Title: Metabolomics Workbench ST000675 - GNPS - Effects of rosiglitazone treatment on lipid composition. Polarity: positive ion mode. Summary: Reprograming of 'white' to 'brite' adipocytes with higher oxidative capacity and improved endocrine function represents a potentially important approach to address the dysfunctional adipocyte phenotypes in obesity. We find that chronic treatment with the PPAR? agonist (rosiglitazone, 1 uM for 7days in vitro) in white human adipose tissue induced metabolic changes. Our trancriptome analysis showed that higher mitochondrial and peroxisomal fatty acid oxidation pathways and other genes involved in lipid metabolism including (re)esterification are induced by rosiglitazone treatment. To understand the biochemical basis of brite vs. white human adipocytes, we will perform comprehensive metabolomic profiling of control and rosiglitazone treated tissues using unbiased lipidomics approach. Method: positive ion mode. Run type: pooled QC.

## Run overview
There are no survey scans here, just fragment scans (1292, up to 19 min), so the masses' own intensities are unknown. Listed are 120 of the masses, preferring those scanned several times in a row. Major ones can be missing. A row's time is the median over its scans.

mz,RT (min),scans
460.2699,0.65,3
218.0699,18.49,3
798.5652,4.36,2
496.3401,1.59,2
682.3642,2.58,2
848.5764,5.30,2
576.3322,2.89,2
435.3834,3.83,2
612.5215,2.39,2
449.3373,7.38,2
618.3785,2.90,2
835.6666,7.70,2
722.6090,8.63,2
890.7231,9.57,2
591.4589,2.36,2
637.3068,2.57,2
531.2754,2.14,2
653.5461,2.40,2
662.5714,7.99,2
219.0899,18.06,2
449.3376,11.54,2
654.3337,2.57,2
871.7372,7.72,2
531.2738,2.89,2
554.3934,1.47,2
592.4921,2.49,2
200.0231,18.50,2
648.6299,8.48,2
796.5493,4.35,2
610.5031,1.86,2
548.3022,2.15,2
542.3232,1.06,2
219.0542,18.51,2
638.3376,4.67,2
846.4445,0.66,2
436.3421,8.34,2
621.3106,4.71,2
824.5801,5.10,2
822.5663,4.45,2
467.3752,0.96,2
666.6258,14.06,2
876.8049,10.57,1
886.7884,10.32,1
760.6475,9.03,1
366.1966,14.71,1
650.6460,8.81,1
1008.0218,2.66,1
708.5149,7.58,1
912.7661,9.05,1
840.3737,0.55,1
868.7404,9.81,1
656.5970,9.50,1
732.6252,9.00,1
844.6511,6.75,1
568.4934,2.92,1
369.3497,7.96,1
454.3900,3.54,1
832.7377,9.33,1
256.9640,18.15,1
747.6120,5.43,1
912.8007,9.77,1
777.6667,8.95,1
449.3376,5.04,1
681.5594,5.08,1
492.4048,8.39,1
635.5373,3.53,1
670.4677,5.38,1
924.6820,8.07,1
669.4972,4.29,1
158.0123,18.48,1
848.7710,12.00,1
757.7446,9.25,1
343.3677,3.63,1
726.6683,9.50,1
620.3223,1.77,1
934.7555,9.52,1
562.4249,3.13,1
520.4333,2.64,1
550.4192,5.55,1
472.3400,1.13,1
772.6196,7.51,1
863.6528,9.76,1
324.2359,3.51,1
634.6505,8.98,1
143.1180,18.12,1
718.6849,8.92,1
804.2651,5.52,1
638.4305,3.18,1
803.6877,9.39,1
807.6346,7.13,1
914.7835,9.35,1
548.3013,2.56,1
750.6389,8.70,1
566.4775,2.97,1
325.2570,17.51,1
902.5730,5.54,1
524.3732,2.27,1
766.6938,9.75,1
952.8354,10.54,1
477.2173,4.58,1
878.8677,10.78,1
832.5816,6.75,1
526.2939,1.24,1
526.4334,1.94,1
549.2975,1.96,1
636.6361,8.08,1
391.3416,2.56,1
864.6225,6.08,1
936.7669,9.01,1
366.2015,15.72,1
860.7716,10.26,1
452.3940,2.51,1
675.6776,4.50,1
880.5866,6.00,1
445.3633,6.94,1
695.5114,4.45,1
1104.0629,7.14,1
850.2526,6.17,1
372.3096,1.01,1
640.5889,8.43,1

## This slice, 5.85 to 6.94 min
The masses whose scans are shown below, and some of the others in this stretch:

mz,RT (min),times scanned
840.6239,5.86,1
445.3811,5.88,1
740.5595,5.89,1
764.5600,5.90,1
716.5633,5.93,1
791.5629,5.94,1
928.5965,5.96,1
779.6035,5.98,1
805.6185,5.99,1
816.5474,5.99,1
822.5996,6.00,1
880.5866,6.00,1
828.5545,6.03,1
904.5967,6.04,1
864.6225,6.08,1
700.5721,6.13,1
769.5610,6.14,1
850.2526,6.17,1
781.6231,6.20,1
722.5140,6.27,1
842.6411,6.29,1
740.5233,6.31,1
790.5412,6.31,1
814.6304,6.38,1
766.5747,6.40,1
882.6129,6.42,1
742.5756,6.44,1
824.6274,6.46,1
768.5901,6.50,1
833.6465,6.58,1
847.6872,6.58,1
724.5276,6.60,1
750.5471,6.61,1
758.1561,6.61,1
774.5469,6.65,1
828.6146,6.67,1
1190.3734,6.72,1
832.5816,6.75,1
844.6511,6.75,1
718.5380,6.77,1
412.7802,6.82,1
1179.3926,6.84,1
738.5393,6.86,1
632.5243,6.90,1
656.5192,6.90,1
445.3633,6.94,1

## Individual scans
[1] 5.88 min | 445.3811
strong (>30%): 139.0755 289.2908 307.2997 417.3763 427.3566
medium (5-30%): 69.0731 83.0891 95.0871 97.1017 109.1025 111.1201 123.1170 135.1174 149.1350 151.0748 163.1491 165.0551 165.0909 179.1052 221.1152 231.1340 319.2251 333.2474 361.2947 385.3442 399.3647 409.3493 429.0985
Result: Low-mass fragments fit 163.1491 C12H19+, 135.1174 C10H15+, 123.1170 C9H15+, 109.1025 C8H13+, 97.1017 C7H13+. Ranked ion formulas (unconfirmed): C28H49N2O2+, score 0.24.

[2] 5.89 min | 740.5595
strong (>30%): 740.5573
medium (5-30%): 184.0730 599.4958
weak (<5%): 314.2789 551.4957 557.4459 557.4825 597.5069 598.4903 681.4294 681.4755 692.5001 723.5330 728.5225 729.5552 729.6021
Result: ether phosphatidylcholine; PC O-34:4; C42H78NO7P; [M+H]+. Only the total of carbons and double bonds is known.
Annotated peaks:
  184.0730 = C5H15NO4P+
  692.5001 = C40H71NO6P+
  740.5573 = C42H79NO7P+ precursor

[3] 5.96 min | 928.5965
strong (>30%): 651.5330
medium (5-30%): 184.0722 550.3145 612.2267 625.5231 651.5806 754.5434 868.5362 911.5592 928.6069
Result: Composition C49H87NO13P+; not identified further. Likely class: Glycerophospholipids.
Annotated peaks:
  550.3145 = C26H49NO9P+
  625.5231 = C41H69O4+
  754.5434 = C42H77NO8P+ loss of C7H10O5
  868.5362 = C46H79NO12P+ loss of C3H8O

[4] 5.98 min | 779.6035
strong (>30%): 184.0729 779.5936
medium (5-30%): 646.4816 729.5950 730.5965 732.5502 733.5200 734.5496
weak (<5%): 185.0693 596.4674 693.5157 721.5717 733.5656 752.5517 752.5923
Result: Losses from the precursor: C2H7N to 734.5496, C2H6O to 733.5656.

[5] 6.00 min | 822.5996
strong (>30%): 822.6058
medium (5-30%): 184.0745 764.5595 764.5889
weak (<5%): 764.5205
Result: Ion formula probably C47H85NO8P+.
Annotated peaks:
  184.0745 = C5H15NO4P+
  764.5205 = C43H75NO8P+ loss of C4H10
  764.5595 = C44H79NO7P+ loss of C3H6O
  822.6058 = C47H85NO8P+ precursor

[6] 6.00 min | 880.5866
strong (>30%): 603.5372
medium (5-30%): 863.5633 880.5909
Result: Likely formula C45H83O13P ([M+NH4]+, ion C45H87NO13P+). Likely class: Glycerophospholipids.
Annotated peaks:
  603.5372 = C39H71O4+
  863.5633 = C45H84O13P+ loss of NH3
  880.5909 = C45H87NO13P+ precursor

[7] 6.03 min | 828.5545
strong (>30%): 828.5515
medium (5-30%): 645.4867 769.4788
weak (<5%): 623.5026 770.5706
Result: Likely formula C46H80NO8P ([M+Na]+, ion C46H80NNaO8P+). Likely class: Glycerophospholipids.
Annotated peaks:
  769.4788 = C43H71NaO8P+ loss of C3H9N
  828.5515 = C46H80NNaO8P+ precursor

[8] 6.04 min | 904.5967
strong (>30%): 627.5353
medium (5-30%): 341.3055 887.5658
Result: Likely formula C47H83O13P ([M+NH4]+, ion C47H87NO13P+). Likely class: Glycerophospholipids.
Annotated peaks:
  341.3055 = C21H41O3+
  627.5353 = C41H71O4+
  887.5658 = C47H84O13P+ loss of NH3

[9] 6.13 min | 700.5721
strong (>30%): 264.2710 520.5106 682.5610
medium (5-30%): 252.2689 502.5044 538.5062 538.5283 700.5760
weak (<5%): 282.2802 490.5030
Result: hexosylceramide; HexCer 18:1;O2/16:0; C40H77NO8; [M+H]+. Double-bond positions are not determined.
Annotated peaks:
  252.2689 = C17H34N+
  264.2710 = C18H34N+
  490.5030 = C33H64NO+
  520.5106 = C34H66NO2+ loss of C6H12O6
  682.5610 = C40H76NO7+ loss of H2O
  700.5760 = C40H78NO8+ precursor

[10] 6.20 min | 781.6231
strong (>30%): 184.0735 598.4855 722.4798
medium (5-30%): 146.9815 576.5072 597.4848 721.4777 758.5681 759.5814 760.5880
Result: Composition C45H86N2O6P+; not identified further.

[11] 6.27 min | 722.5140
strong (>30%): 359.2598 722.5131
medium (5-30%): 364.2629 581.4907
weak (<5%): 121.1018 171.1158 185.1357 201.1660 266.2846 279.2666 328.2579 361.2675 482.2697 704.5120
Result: Likely formula C41H72NO7P ([M+H]+, ion C41H73NO7P+). Likely class: Glycerophospholipids.
Annotated peaks:
  266.2846 = C18H36N+
  359.2598 = C23H35O3+
  482.2697 = C25H41NO6P+
  722.5131 = C41H73NO7P+ precursor

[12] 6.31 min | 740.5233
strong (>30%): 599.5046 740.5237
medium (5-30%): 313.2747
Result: Composition C41H75NO8P+; not identified further. Likely class: Glycerophospholipids.
Annotated peaks:
  313.2747 = C19H37O3+
  599.5046 = C39H67O4+ loss of C2H8NO4P
  740.5237 = C41H75NO8P+ precursor

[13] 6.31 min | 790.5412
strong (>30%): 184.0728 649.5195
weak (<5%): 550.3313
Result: Ion formula probably C45H77NO8P+. Likely class: Glycerophospholipids.
Annotated peaks:
  550.3313 = C30H49NO6P+

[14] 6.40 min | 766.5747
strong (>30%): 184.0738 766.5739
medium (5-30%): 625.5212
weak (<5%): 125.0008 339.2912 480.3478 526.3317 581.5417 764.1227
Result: ether phosphatidylcholine; PC O-36:5; C44H80NO7P; [M+H]+.
Annotated peaks:
  125.0008 = C2H6O4P+
  184.0738 = C5H15NO4P+
  339.2912 = C21H39O3+
  480.3478 = C24H51NO6P+
  526.3317 = C28H49NO6P+
  766.5739 = C44H81NO7P+ precursor

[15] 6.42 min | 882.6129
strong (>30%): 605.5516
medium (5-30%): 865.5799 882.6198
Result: Level 3: PI 36:1 | C45H85O13P | [M+NH4]+.
Annotated peaks:
  605.5516 = C39H73O4+
  865.5799 = C45H86O13P+ loss of NH3
  882.6198 = C45H89NO13P+ precursor

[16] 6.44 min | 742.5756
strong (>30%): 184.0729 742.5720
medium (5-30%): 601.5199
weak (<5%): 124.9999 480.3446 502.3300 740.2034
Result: Level 3: PC O-34:3 | C42H80NO7P | [M+H]+.
Annotated peaks:
  124.9999 = C2H6O4P+
  184.0729 = C5H15NO4P+
  480.3446 = C24H51NO6P+
  502.3300 = C26H49NO6P+
  601.5199 = C39H69O4+
  742.5720 = C42H81NO7P+ precursor

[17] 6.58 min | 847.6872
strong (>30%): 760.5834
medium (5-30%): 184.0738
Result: Likely the lipid PC 39:1 (C47H92NO8P, [M+NH4]+).
Annotated peaks:
  184.0738 = C5H15NO4P+
  760.5834 = C42H83NO8P+ loss of C5H13N

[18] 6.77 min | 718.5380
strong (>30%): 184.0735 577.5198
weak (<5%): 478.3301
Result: Composition C39H77NO8P+; not identified further. Likely class: Glycerophospholipids.
Annotated peaks:
  184.0735 = C5H15NO4P+
  577.5198 = C37H69O4+ loss of C2H8NO4P

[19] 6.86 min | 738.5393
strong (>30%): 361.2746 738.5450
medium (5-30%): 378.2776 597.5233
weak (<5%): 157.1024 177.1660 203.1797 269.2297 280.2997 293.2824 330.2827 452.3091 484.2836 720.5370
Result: Likely formula C42H76NO7P ([M+H]+, ion C42H77NO7P+). Likely class: Glycerophospholipids.
Annotated peaks:
  203.1797 = C15H23+
  280.2997 = C19H38N+
  361.2746 = C23H37O3+
  378.2776 = C19H41NO4P+
  484.2836 = C25H43NO6P+
  597.5233 = C40H69O3+ loss of C2H8NO4P
  720.5370 = C42H75NO6P+ loss of H2O
  738.5450 = C42H77NO7P+ precursor

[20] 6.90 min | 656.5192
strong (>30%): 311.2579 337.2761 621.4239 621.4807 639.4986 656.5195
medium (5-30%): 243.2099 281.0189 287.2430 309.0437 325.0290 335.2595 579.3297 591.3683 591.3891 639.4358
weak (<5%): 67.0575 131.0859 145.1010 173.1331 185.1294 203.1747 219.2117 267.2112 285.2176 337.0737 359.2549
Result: Losses from the precursor: H2O + NH3 to 621.4807. Low-mass fragments fit 173.1331 C13H17+, 145.1010 C11H13+.

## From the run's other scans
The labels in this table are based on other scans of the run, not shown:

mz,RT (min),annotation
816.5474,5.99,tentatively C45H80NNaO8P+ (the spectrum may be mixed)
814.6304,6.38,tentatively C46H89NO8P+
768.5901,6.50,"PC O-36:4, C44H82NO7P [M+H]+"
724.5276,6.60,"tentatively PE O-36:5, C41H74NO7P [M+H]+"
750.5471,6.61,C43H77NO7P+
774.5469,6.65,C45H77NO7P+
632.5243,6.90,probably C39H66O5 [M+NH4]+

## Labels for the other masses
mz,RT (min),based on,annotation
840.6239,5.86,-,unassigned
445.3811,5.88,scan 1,unassigned
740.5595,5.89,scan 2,"PC O-34:4, C42H78NO7P [M+H]+"
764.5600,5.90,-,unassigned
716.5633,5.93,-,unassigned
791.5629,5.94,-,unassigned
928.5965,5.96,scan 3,C49H87NO13P+
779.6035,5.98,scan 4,unassigned
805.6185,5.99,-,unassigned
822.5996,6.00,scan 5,tentatively C47H85NO8P+
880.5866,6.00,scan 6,probably C45H83O13P [M+NH4]+
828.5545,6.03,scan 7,probably C46H80NO8P [M+Na]+
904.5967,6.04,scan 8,probably C47H83O13P [M+NH4]+
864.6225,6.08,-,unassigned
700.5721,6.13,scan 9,"HexCer 18:1;O2/16:0, C40H77NO8 [M+H]+"
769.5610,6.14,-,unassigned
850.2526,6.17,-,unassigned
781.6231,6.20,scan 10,probably C45H86N2O6P+
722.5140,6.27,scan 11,probably C41H72NO7P [M+H]+
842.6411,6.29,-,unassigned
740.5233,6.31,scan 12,C41H75NO8P+
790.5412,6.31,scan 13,tentatively C45H77NO8P+
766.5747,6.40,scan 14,"PC O-36:5, C44H80NO7P [M+H]+"
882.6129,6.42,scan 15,"PI 36:1, C45H85O13P [M+NH4]+"
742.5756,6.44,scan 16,"PC O-34:3, C42H80NO7P [M+H]+"
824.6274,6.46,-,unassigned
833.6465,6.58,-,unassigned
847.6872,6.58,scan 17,"likely PC 39:1, C47H92NO8P [M+NH4]+"
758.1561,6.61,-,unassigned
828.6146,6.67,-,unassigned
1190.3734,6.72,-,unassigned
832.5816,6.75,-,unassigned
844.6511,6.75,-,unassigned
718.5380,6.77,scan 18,C39H77NO8P+
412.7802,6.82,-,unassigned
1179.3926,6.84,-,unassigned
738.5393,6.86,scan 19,probably C42H76NO7P [M+H]+
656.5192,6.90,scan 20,unassigned
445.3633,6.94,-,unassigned